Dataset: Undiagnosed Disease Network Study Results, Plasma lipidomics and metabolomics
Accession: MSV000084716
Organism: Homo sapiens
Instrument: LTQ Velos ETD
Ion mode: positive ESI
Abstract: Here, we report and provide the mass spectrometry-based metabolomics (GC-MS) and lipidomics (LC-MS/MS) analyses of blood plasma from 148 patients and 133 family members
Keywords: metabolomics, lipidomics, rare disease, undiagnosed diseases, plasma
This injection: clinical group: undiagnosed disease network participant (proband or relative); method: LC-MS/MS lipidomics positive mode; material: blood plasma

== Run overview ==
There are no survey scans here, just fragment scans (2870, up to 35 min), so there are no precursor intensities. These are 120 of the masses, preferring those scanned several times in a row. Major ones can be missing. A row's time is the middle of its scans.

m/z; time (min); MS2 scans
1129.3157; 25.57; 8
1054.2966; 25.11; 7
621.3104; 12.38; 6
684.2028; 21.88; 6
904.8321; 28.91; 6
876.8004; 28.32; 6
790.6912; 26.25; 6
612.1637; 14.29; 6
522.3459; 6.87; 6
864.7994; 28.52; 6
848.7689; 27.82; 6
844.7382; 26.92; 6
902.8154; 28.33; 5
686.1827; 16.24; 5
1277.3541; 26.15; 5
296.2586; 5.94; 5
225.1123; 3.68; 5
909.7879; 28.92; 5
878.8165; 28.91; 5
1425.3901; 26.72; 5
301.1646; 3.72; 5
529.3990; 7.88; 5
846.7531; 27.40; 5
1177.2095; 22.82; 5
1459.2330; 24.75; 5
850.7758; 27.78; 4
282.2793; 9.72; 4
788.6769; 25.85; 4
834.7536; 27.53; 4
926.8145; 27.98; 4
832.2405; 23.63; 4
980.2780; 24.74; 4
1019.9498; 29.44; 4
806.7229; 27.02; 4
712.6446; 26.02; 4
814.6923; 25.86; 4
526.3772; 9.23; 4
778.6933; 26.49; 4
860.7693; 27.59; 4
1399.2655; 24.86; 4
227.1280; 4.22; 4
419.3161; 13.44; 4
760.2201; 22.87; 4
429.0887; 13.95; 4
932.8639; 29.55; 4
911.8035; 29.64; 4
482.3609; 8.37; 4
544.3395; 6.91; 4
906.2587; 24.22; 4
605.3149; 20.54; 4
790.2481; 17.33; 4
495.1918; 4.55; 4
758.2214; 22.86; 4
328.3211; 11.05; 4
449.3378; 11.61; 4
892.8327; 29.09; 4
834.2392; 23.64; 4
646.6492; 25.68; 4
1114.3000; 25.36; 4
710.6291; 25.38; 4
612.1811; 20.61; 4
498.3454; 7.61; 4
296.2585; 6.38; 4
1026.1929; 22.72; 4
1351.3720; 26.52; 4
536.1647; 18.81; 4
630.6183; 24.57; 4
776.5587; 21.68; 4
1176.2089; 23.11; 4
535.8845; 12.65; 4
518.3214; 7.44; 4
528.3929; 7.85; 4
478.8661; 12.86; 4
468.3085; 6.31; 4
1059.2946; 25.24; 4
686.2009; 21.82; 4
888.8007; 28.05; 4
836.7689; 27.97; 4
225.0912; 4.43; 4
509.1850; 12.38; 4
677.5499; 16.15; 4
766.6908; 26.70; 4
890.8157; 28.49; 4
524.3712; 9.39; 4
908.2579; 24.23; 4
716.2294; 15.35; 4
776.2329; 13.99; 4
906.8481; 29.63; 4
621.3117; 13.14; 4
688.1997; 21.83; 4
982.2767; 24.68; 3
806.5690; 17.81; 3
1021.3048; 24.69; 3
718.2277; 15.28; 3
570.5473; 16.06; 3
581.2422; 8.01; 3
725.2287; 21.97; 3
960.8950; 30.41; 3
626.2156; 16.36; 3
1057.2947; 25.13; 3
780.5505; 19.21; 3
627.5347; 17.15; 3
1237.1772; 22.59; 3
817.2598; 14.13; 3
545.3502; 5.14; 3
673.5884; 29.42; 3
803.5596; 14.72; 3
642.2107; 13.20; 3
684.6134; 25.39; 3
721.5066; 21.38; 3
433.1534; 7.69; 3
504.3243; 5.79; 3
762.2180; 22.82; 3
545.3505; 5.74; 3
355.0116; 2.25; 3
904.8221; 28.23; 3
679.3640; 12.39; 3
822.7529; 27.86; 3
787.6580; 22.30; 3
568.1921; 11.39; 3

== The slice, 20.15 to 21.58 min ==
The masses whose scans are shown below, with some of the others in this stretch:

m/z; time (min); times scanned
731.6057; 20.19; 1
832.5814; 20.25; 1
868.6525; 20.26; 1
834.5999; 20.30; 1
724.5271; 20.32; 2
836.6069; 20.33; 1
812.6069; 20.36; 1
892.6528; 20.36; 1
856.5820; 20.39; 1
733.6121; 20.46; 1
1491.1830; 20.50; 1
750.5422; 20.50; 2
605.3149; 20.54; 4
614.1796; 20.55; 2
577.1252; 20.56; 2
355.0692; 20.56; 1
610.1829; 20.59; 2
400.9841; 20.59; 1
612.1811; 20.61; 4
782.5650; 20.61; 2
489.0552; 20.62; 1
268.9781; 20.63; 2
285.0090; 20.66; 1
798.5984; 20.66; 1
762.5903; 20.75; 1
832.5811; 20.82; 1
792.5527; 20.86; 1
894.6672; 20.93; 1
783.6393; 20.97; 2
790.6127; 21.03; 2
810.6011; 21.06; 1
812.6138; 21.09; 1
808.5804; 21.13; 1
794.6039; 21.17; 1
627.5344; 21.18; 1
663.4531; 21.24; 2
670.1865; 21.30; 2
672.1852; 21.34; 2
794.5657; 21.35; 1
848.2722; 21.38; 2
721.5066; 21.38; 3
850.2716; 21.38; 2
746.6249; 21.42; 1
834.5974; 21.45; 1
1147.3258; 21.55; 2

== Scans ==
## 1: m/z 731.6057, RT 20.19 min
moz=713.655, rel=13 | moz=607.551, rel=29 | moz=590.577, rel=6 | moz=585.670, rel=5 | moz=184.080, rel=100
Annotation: Tentative composition C41H84N2O6P+. This scan alone may not settle the call.

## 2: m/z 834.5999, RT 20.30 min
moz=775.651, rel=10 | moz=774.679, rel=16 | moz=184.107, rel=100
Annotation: Tentative composition C48H85NO8P+. Much of the strong signal is not assigned to this ion.

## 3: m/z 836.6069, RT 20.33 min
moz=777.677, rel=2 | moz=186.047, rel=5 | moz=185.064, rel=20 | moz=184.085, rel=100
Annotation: Tentative composition C48H85NO8P+. The selected precursor is its M+2 isotope peak.

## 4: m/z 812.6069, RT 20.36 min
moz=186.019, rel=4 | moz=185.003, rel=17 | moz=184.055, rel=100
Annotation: Tentative composition C46H85NO8P+. The selected precursor is its M+2 isotope peak.

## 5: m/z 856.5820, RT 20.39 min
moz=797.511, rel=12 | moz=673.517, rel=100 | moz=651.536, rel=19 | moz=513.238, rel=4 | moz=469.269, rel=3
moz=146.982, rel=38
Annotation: A weak lead: PC 40:6, C48H84NO8P, [M+Na]+. (p = 0.61).
Peak formulas, by exact mass:
146.982: C2H5NaO4P+
513.238: C27H39NaO6P+
651.536: C43H71O4+
797.511: C45H75NaO8P+ (loss of C3H9N)

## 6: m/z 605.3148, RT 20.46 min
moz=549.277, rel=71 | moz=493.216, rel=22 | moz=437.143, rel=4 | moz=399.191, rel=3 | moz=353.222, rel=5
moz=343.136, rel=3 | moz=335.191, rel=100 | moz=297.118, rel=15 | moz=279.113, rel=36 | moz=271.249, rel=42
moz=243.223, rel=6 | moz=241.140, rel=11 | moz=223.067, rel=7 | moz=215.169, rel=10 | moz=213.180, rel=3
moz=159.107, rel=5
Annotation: The ion is C33H51O6P2+. This scan alone may not settle the call.

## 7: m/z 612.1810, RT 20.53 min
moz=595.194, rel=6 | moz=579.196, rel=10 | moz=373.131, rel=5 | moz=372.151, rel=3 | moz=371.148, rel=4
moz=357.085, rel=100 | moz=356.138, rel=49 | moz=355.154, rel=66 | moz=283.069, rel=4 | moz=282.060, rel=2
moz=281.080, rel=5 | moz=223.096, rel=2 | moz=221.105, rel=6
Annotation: Likely siloxane background ion. This scan alone may not settle the call. (p = 0.93)

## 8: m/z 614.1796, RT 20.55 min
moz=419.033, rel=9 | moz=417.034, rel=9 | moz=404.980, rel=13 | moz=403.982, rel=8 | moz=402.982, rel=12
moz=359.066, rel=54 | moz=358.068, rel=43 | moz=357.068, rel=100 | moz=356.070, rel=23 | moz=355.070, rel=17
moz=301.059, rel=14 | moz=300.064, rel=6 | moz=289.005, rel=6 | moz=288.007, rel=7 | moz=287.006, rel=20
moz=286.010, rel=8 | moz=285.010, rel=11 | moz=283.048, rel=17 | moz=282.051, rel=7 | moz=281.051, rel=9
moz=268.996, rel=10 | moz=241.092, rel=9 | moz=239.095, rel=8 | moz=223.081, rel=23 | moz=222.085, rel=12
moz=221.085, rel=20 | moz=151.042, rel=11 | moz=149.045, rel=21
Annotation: Tentative formulas, best first: C29H32N3O10S+, score 0.10.

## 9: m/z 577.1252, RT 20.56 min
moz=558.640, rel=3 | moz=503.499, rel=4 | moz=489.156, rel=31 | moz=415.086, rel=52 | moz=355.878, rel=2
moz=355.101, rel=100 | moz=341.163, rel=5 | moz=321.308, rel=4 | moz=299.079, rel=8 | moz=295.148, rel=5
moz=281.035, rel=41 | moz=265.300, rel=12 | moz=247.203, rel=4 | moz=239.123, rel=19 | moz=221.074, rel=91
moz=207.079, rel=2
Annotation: Likely siloxane background ion. This scan alone may not settle the call. (p = 0.93)

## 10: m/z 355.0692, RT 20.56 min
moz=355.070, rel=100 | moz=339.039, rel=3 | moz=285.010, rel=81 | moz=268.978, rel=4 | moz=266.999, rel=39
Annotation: Likely siloxane background ion. (p = 0.95)

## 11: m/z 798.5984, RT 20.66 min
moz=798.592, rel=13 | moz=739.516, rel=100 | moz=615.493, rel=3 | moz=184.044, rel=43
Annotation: Tentative composition C45H85NO8P+. This scan alone may not settle the call.

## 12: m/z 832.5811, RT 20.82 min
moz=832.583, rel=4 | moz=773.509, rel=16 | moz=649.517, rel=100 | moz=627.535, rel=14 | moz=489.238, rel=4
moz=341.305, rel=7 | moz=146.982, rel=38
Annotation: A weak lead: PC 38:4, C46H84NO8P, [M+Na]+. (p = 0.50).
Peak formulas, by exact mass:
146.982: C2H5NaO4P+
341.305: C21H41O3+
489.238: C25H39NaO6P+
773.509: C43H75NaO8P+ (loss of C3H9N)
832.583: C46H84NNaO8P+ (precursor)

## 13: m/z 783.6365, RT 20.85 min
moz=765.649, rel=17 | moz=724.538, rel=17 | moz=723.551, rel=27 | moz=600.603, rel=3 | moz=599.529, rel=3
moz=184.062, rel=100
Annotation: Likely the lipid SM 40:3;O2 (C45H87N2O6P, [M+H]+). This scan alone may not settle the call. (p = 0.77).
Peak formulas, by exact mass:
184.062: C11H8N2O+•

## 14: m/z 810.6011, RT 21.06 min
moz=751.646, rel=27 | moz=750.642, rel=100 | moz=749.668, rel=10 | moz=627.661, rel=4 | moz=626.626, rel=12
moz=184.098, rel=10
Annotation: Tentative composition C46H85NO8P+. Much of the strong signal is not assigned to this ion.

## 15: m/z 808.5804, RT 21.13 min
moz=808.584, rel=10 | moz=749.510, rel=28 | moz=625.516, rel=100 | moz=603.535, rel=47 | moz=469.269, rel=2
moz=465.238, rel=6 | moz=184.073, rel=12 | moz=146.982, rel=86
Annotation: Ion C44H84NNaO8P+, likely [M+Na]+ of C44H84NO8P; structure open. (p = 0.70). Likely class: Glycerophospholipids.
Peak formulas, by exact mass:
146.982: C2H5NaO4P+
465.238: C23H39NaO6P+
749.510: C41H75NaO8P+ (loss of C3H9N)
808.584: C44H84NNaO8P+ (precursor)

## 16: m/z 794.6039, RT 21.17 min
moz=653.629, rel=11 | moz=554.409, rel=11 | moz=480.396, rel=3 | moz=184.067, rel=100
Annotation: Tentative composition C46H85NO7P+. Much of the strong signal is not assigned to this ion.

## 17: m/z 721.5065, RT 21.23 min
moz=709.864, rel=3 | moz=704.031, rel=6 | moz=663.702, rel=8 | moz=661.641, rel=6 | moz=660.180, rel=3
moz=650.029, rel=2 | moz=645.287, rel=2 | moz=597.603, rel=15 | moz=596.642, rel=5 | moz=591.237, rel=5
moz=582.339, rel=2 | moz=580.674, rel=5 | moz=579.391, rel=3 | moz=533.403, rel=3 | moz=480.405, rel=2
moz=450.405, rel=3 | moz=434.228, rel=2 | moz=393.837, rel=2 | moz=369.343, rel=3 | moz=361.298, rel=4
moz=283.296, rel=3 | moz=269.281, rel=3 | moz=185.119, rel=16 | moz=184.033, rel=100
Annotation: Tentative composition C38H73O12+. This scan alone may not settle the call.

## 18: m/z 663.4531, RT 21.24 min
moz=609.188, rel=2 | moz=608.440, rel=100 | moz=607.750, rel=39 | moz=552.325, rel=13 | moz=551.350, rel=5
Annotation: The ion is C42H64O4P+. This scan alone may not settle the call.

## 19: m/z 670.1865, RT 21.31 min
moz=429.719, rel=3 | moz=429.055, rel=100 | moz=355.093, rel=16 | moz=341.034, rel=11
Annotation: Likely siloxane background ion. This scan alone may not settle the call. (p = 0.93)

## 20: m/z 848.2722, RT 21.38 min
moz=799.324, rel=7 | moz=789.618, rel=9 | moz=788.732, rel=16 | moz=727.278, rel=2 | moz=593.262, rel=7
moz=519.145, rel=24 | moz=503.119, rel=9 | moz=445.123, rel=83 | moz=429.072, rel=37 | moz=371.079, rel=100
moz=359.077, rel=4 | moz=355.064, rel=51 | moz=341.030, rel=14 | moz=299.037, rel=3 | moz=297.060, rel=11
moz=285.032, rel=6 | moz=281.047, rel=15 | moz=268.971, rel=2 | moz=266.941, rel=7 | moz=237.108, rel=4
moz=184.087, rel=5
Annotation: Likely siloxane background ion. This scan alone may not settle the call. (p = 0.93)

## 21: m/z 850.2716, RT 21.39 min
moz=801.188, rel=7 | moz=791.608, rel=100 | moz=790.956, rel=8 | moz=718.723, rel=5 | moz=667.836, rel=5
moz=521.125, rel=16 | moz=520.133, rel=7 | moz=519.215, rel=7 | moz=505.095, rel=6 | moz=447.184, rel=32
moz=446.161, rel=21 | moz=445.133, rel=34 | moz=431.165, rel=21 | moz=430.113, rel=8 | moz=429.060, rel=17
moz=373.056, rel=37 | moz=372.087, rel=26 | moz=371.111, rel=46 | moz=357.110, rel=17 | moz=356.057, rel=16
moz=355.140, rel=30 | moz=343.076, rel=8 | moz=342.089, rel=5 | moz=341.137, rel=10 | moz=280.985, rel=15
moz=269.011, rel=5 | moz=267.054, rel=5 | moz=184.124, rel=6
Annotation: Likely siloxane background ion. This scan alone may not settle the call. (p = 0.93)

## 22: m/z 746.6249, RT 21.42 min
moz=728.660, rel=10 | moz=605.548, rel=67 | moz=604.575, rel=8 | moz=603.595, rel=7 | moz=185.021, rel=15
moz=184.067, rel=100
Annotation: Tentative composition C42H86N2O6P+. The selected precursor is its M+1 isotope peak.

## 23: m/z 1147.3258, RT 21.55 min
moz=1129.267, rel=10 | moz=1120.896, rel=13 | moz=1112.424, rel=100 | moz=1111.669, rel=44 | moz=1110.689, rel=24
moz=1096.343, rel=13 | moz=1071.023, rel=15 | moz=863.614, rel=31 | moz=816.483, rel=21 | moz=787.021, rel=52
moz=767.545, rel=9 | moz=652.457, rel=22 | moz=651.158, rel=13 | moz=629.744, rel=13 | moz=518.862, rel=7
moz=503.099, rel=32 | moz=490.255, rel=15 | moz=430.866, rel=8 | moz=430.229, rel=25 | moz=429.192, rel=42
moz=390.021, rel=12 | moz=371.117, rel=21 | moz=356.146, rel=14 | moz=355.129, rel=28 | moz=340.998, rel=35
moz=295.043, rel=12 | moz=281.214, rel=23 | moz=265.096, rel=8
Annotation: Tentative composition C54H60NaO26+.

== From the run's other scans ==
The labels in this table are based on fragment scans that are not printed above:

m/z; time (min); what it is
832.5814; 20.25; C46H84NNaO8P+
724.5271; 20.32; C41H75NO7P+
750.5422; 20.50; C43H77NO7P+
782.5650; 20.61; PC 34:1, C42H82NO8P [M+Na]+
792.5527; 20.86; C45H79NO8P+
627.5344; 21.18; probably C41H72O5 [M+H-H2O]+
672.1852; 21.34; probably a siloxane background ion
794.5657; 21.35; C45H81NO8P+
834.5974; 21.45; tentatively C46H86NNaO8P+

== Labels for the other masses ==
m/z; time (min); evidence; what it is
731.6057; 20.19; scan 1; tentatively C41H84N2O6P+
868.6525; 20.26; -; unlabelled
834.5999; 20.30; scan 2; tentatively C48H85NO8P+ (the spectrum may be mixed)
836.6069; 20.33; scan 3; perhaps an isotope peak of C48H85NO8P+
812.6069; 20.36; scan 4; perhaps an isotope peak of C46H85NO8P+
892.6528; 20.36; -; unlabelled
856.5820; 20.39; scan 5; tentatively PC 40:6, C48H84NO8P [M+Na]+
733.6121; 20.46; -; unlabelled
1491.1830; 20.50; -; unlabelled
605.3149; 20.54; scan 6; probably C33H51O6P2+
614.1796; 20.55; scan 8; unlabelled
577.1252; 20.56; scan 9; probably a siloxane background ion
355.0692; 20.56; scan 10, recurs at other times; probably a siloxane background ion (perhaps background, or a peak's tail)
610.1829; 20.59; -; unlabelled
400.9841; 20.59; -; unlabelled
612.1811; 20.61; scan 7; probably a siloxane background ion
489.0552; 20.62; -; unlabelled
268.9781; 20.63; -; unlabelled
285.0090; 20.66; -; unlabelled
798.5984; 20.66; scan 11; tentatively C45H85NO8P+
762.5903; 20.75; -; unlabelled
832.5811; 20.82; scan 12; tentatively PC 38:4, C46H84NO8P [M+Na]+
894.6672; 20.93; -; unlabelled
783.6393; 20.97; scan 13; likely SM 40:3;O2, C45H87N2O6P [M+H]+
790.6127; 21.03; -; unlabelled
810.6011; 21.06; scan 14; tentatively C46H85NO8P+ (the spectrum may be mixed)
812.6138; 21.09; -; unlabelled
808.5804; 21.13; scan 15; probably C44H84NO8P [M+Na]+
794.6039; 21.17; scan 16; tentatively C46H85NO7P+ (the spectrum may be mixed)
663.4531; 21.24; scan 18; probably C42H64O4P+
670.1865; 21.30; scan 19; probably a siloxane background ion
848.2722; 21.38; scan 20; probably a siloxane background ion
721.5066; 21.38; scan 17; tentatively C38H73O12+
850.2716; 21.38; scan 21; probably a siloxane background ion
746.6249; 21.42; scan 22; perhaps an isotope peak of C42H86N2O6P+
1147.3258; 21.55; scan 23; tentatively C54H60NaO26+